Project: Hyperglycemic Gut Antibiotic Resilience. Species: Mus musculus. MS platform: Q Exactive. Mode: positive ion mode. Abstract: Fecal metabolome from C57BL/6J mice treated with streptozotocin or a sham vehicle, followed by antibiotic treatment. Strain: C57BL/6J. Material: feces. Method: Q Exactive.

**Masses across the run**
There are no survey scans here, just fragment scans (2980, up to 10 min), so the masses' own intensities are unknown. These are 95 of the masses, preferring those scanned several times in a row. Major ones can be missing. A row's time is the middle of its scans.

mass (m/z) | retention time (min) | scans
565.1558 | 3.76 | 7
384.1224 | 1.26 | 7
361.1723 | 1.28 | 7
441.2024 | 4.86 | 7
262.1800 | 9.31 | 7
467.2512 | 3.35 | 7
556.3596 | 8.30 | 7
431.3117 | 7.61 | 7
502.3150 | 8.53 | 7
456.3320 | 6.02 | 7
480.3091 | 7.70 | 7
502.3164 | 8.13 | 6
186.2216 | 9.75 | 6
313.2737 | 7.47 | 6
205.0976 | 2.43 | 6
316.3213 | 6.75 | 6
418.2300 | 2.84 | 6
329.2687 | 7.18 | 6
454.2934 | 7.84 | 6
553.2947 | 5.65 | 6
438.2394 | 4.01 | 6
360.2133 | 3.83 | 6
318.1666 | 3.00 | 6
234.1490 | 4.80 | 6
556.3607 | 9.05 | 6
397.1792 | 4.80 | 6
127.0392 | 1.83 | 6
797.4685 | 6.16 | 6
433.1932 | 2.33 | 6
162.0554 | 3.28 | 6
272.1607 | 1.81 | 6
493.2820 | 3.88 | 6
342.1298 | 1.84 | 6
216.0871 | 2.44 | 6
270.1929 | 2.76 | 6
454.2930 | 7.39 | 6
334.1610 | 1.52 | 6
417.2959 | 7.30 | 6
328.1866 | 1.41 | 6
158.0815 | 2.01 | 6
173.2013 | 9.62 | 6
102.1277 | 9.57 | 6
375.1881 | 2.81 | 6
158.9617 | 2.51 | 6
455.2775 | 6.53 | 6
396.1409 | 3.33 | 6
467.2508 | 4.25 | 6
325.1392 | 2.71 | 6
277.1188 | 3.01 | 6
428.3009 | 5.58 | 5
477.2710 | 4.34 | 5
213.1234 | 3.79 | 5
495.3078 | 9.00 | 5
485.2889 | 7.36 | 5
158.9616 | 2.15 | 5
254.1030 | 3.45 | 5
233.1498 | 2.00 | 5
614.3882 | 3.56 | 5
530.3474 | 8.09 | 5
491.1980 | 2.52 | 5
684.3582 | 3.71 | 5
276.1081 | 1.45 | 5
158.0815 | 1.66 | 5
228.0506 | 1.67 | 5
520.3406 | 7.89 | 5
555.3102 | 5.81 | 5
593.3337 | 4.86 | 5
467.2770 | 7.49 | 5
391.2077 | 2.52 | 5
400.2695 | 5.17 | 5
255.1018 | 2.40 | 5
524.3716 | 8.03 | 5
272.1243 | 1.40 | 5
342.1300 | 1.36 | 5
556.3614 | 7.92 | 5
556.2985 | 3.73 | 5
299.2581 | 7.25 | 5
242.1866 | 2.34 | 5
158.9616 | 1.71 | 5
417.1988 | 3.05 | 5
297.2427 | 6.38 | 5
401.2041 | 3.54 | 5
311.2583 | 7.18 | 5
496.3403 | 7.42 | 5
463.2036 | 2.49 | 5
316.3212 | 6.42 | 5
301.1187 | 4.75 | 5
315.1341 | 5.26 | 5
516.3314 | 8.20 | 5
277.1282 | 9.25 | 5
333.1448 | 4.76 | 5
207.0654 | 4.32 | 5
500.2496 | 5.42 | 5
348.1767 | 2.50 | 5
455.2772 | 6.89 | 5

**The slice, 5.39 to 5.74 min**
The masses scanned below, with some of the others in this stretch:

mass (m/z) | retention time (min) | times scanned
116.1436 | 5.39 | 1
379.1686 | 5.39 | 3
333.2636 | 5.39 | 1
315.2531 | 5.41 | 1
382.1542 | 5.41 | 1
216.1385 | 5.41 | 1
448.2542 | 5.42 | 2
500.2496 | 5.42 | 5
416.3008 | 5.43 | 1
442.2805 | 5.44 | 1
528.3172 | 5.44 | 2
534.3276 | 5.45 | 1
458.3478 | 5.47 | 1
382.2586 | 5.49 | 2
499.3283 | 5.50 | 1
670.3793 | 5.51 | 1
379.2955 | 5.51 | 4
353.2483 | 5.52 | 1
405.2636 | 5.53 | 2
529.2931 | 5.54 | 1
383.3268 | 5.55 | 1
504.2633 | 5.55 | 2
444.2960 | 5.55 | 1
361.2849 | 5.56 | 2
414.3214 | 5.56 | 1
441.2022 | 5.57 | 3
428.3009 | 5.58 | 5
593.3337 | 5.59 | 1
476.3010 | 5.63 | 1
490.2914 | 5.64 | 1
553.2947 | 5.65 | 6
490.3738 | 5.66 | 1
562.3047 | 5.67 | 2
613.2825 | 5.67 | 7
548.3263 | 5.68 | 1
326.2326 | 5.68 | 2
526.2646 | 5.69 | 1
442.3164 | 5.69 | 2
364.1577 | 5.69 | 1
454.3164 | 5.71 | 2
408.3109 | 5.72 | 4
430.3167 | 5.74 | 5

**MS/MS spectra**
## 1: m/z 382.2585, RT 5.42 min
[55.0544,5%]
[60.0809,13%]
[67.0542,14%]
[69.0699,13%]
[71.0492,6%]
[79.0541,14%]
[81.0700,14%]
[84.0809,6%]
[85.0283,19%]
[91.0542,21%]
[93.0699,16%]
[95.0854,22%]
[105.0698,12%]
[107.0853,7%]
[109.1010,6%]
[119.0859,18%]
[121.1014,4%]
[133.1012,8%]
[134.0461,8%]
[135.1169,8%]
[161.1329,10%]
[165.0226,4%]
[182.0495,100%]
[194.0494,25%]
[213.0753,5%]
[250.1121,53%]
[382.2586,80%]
Composition C21H36NO5+; not identified further. A better scan would help confirm this. Confidence 0.96.

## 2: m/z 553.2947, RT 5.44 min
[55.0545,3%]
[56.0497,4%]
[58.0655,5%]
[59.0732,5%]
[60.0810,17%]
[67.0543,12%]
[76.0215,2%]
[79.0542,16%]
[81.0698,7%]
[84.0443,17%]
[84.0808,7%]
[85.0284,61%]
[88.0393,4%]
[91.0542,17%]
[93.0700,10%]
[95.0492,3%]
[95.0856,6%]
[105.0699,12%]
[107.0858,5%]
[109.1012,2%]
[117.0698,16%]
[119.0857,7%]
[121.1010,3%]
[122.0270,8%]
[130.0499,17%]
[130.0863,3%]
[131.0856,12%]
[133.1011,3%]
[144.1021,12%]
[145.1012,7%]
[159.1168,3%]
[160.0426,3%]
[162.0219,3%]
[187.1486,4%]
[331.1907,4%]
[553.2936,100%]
Best ion formula, uncertain: C26H46N2NaO7S+. Another ion of the same compound would help confirm this. Confidence 0.69.

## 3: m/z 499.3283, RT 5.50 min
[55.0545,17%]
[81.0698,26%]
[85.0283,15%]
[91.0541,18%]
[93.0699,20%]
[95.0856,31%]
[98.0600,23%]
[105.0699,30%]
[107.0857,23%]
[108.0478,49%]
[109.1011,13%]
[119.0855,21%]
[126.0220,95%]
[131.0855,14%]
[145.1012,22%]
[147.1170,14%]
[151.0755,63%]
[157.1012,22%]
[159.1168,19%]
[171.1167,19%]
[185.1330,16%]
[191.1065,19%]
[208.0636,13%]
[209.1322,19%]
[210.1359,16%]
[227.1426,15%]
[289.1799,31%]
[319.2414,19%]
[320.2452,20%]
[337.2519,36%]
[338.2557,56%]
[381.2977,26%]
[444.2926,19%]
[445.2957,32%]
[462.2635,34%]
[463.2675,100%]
Losses from the precursor: 3 H2O to 445.2957. Best ion formula, uncertain: C27H48NO5S+. Confidence 0.80. Likely class: Steroids and steroid derivatives. What was isolated is the M+1 isotope of that ion.

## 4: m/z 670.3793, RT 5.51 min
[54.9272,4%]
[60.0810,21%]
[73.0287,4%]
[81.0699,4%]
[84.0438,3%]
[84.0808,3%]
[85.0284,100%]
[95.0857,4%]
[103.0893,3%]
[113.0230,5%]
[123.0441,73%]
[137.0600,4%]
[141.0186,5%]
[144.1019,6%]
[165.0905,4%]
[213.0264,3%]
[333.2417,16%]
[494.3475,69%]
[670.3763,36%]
Fragment formulas: 494.3475 C28H48NO6+, 123.0441 C7H7O2+, 85.0284 C4H5O2+, 60.0810 C3H10N+. Likely formula C34H55NO12 ([M+H]+, ion C34H56NO12+). Confidence 0.92. Likely class: Fatty Acyls.
Candidates for C34H55NO12 [M+H]+, with the chance of each:
C[N+](C)(C)CC(CC(=O)[O-])OC(=O)CCCCCCCCCCCCCCc1cc(O)cc(OC2OC(C(=O)O)C(O)C(O)C2O)c1 (in silico) 0.22
other 0.78

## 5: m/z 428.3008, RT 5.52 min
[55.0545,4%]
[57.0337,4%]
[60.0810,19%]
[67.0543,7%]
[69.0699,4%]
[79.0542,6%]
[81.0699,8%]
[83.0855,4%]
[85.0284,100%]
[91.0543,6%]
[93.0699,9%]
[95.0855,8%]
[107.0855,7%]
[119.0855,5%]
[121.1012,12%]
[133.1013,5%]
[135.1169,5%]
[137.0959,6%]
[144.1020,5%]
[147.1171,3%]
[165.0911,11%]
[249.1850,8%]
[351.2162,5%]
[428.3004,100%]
Peaks explained: 121.1012 C9H13+, 85.0284 C4H5O2+, 60.0810 C3H10N+. Level 3: CAR 16:2;O2 | C23H41NO6 | [M+H]+.

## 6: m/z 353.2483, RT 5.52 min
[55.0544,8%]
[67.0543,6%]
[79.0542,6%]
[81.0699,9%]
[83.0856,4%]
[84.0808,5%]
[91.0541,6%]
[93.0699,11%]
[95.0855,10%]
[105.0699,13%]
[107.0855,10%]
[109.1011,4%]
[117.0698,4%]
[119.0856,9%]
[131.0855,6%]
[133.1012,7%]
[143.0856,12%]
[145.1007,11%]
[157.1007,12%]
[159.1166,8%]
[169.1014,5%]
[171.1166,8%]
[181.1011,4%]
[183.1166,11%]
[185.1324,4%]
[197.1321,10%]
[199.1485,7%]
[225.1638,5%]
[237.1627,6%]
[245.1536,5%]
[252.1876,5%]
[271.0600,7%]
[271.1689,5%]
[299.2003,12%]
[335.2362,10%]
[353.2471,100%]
Losses from the precursor: H2O to 335.2362. Fragments with one fitting formula: 157.1007 C12H13+, 145.1007 C11H13+, 143.0856 C11H11+, 105.0699 C8H9+, 93.0699 C7H9+. No confident formula. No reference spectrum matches.

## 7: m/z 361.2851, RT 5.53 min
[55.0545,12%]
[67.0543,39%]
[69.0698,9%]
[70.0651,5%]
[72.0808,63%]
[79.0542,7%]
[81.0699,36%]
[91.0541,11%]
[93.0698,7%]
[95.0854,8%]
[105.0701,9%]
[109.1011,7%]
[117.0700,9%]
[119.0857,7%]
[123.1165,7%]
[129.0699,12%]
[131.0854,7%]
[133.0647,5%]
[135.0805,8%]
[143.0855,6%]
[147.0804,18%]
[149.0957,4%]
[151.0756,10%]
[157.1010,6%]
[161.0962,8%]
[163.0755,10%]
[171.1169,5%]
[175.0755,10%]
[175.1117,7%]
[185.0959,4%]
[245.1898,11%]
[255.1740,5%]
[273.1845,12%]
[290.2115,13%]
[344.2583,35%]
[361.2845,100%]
Fragments: 81.0699 C6H9+, 72.0808 C4H10N+, 67.0543 C5H7+. Best ion formula, uncertain: C22H37N2O2+. Confidence 0.52.

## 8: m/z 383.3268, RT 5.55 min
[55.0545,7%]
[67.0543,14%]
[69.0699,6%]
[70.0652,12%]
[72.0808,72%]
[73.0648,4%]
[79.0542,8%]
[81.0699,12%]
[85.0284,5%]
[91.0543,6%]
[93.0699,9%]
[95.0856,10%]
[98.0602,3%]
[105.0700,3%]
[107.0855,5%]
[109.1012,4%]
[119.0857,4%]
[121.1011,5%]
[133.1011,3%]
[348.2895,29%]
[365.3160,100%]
Fragment formulas: 365.3160 C22H41N2O2+, 72.0808 C4H10N+. Likely formula C22H42N2O3 ([M+H]+, ion C22H43N2O3+). Confidence 0.98.

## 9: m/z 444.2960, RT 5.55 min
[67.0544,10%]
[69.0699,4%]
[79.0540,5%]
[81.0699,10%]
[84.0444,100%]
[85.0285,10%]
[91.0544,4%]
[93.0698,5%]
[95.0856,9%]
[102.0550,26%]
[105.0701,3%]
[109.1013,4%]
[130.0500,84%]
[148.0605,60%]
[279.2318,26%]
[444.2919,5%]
Assigned product ions: 279.2318 C18H31O2+, 148.0605 C5H10NO4+, 130.0500 C5H8NO3+, 84.0444 C4H6NO+. Composition C23H42NO7+; not identified further. Confidence 1.00. Likely class: Carboxylic acids and derivatives.

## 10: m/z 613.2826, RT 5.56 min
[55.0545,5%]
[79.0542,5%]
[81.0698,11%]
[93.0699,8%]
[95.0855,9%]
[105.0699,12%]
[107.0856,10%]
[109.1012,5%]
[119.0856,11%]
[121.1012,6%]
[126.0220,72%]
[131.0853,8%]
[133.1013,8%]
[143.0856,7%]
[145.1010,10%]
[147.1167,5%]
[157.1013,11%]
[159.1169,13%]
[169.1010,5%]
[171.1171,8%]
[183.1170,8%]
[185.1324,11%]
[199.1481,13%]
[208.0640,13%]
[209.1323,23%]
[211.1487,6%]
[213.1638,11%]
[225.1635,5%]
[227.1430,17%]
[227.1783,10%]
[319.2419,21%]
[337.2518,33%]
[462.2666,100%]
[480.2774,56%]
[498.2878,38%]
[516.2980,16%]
Assigned product ions: 516.2980 C26H46NO7S+, 227.1430 C16H19O+, 126.0220 C2H8NO3S+. Composition C26H49N2O10S2+; not identified further. Confidence 0.97. Likely class: Steroids and steroid derivatives.

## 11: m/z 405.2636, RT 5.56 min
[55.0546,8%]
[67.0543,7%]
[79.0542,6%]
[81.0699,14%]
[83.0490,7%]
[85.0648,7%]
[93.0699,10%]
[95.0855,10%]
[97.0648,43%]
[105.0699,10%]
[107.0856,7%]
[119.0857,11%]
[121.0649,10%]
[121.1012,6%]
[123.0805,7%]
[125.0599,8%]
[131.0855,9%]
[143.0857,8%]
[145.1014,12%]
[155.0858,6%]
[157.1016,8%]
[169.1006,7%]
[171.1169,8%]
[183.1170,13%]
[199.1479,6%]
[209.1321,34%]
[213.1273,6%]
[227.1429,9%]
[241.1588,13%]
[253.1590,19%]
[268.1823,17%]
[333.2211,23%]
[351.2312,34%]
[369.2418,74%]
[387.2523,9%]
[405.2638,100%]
Losses from the precursor: H2O to 387.2523, 2 H2O to 369.2418, 3 H2O to 351.2312. Fragments: 369.2418 C24H33O3+, 351.2312 C24H31O2+, 333.2211 C24H29O+, 209.1321 C16H17+, 97.0648 C6H9O+, 81.0699 C6H9+. Tentatively 7alpha,12alpha-dihydroxy-3-oxochol-4-en-24-oate, CC(CCC(=O)O)C1CCC2C3C(O)CC4=CC(=O)CCC4(C)C3CC(O)C12C or a related isomer (C24H36O5, [M+H]+). Confidence 0.51. Likely class: Steroids and steroid derivatives.
Candidates for C24H36O5 [M+H]+, with the chance of each:
7alpha,12alpha-dihydroxy-3-oxochol-4-en-24-oate, CC(CCC(=O)O)C1CCC2C3C(O)CC4=CC(=O)CCC4(C)C3CC(O)C12C 0.36
3alpha,12alpha-Dihydroxy-6-oxo-5beta-chol-7-en-24-oic Acid, CC(CCC(=O)O)C1CCC2C3=CC(=O)C4CC(O)CCC4(C)C3CC(O)C21C 0.12
other 0.52

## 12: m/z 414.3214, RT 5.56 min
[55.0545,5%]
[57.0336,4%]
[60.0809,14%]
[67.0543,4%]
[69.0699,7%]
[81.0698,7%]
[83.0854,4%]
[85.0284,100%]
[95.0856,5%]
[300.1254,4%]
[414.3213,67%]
Fragments: 85.0284 C4H5O2+, 60.0809 C3H10N+. CAR 16:1;O, C23H43NO5, [M+H]+; acylcarnitine by its class-specific fragments. The places of the oxygens and of any double bond are not determined.

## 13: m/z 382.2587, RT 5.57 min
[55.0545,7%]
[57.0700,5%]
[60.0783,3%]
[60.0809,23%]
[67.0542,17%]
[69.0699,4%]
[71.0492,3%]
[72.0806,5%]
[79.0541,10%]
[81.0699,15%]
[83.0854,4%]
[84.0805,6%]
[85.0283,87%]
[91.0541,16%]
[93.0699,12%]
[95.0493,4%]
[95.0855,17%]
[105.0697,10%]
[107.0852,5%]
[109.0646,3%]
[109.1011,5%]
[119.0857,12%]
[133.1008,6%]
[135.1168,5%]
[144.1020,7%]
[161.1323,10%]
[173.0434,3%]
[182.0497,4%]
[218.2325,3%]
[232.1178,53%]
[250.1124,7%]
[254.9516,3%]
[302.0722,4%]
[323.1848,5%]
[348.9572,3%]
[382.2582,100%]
Assigned ions: 232.1178 C10H18NO5+, 85.0283 C4H5O2+. acylcarnitine; CAR 14:3;O; C21H35NO5; [M+H]+.

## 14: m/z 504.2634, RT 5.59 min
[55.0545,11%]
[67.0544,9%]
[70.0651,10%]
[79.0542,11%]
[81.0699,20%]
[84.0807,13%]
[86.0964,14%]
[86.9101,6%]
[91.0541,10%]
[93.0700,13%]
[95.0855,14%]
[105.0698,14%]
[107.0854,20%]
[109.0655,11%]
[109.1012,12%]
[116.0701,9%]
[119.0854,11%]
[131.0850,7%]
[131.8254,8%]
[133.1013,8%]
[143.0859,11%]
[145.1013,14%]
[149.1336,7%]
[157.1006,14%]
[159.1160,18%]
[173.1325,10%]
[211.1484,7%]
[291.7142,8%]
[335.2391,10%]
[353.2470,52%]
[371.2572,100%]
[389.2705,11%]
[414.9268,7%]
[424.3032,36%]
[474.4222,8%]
Fragments: 159.1160 C12H15+, 157.1006 C12H13+, 107.0854 C8H11+, 105.0698 C8H9+, 95.0855 C7H11+, 81.0699 C6H9+. Composition C24H42NO8S+; not identified further. Confidence 0.94. Likely class: Steroids and steroid derivatives.

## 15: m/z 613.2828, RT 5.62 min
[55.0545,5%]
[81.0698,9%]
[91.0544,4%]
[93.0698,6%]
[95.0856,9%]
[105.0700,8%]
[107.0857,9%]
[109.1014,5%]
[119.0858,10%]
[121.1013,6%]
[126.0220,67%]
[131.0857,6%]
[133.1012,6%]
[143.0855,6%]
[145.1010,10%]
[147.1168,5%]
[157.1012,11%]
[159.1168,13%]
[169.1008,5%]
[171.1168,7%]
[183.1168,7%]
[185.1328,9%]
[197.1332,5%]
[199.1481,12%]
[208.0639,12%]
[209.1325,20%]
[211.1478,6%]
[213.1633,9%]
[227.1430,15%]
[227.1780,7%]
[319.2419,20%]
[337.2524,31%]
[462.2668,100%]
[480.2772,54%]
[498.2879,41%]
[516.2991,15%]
Composition C26H49N2O10S2+; not identified further. Confidence 0.97. Likely class: Steroids and steroid derivatives.

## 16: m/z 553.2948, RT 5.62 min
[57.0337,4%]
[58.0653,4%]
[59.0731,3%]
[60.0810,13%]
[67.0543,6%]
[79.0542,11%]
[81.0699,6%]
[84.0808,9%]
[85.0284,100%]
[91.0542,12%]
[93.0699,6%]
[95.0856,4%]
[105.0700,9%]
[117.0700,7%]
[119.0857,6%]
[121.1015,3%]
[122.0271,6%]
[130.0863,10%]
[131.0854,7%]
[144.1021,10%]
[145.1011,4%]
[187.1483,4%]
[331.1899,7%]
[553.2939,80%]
Tentative formulas, best first: C28H45N2O7S+, score 0.64. If C28H45N2O7S+: assigned product ions: 91.0542 C7H7+, 85.0284 C4H5O2+, 60.0810 C3H10N+. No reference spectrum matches.

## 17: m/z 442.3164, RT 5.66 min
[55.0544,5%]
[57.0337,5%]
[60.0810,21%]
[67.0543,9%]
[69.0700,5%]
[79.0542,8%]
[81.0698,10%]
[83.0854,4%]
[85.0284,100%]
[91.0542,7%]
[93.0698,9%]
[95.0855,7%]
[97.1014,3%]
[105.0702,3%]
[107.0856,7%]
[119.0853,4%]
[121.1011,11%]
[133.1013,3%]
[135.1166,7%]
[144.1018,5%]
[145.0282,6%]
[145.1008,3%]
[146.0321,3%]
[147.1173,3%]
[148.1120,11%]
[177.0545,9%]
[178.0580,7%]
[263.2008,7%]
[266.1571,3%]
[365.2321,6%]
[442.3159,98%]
Fragments: 121.1011 C9H13+, 85.0284 C4H5O2+, 60.0810 C3H10N+. acylcarnitine; CAR 17:2;O2; C24H43NO6; [M+H]+. Only the carbons, unsaturation and extra oxygens of the chain are known.

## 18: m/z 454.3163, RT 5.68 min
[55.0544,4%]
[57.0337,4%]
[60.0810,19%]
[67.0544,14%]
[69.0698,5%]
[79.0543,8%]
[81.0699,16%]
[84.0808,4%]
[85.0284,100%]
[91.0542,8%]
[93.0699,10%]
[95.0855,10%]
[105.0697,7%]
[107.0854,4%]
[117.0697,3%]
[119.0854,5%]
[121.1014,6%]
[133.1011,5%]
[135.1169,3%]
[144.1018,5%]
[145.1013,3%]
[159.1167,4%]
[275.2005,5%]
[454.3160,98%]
Assigned product ions: 95.0855 C7H11+, 93.0699 C7H9+, 85.0284 C4H5O2+, 81.0699 C6H9+, 67.0544 C5H7+, 60.0810 C3H10N+. acylcarnitine; CAR 18:3;O2; C25H43NO6; [M+H]+. The places of the oxygens and of any double bond are not determined.

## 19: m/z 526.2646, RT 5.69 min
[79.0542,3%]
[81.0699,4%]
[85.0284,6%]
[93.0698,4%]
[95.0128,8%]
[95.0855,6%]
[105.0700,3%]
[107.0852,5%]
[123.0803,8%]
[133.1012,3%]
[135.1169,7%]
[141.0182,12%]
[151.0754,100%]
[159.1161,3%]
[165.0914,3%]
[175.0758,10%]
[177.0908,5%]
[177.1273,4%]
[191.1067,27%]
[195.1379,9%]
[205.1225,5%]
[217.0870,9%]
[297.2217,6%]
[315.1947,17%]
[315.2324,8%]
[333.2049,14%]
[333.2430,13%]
Assigned product ions: 315.1947 C20H27O3+, 191.1067 C12H15O2+, 151.0754 C9H11O2+. Likely formula C26H36O10 ([M+NH4]+, ion C26H40NO10+). Confidence 0.96. Likely class: Organooxygen compounds.

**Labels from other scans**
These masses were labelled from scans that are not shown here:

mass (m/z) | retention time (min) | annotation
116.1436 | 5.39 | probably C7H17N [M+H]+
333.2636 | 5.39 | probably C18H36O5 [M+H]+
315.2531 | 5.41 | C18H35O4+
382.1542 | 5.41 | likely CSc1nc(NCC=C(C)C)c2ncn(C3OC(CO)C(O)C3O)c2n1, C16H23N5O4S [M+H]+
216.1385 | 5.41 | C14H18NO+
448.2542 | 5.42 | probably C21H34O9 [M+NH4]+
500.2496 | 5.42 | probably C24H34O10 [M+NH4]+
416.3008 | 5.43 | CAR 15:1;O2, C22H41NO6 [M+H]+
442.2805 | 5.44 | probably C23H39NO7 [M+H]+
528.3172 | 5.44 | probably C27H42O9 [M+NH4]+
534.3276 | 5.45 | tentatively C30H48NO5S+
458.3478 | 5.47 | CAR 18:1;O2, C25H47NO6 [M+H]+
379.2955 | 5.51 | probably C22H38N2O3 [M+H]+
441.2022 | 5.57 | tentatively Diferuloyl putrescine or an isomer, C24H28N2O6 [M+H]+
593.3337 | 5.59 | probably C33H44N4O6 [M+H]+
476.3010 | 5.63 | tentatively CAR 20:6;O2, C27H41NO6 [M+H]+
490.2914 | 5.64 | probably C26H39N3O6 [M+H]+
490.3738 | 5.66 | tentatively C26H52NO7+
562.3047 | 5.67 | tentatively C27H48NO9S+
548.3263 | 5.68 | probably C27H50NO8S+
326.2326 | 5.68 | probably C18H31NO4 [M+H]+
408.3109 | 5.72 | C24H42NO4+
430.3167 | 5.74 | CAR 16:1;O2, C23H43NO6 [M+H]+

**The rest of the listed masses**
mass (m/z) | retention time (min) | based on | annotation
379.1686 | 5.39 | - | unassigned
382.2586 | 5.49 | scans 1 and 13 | CAR 14:3;O, C21H35NO5 [M+H]+
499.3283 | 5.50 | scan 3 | perhaps an isotope peak of C27H48NO5S+
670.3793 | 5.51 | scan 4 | probably C34H55NO12 [M+H]+
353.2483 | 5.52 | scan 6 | unassigned
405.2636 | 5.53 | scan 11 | tentatively 7alpha,12alpha-dihydroxy-3-oxochol-4-en-24-oate or an isomer, C24H36O5 [M+H]+
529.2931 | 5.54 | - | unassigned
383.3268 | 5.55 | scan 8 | probably C22H42N2O3 [M+H]+
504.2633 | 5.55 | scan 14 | C24H42NO8S+
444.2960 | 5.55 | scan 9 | C23H42NO7+
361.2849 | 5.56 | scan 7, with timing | probably [M+H-H2O]+ of the molecule that gives 379.2955 (C22H38N2O3)
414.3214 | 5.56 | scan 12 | CAR 16:1;O, C23H43NO5 [M+H]+
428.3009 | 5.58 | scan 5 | CAR 16:2;O2, C23H41NO6 [M+H]+
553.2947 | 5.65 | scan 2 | tentatively C26H46N2NaO7S+
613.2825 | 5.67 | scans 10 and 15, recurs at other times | C26H49N2O10S2+ (perhaps background, or a peak's tail)
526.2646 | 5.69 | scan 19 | probably C26H36O10 [M+NH4]+
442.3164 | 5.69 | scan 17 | CAR 17:2;O2, C24H43NO6 [M+H]+
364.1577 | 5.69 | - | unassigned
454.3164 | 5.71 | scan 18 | CAR 18:3;O2, C25H43NO6 [M+H]+

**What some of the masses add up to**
- At 5.51 min, 2 masses probably come from one molecule, C22H38N2O3: 379.2955 [M+H]+ and 361.2849 [M+H-H2O]+.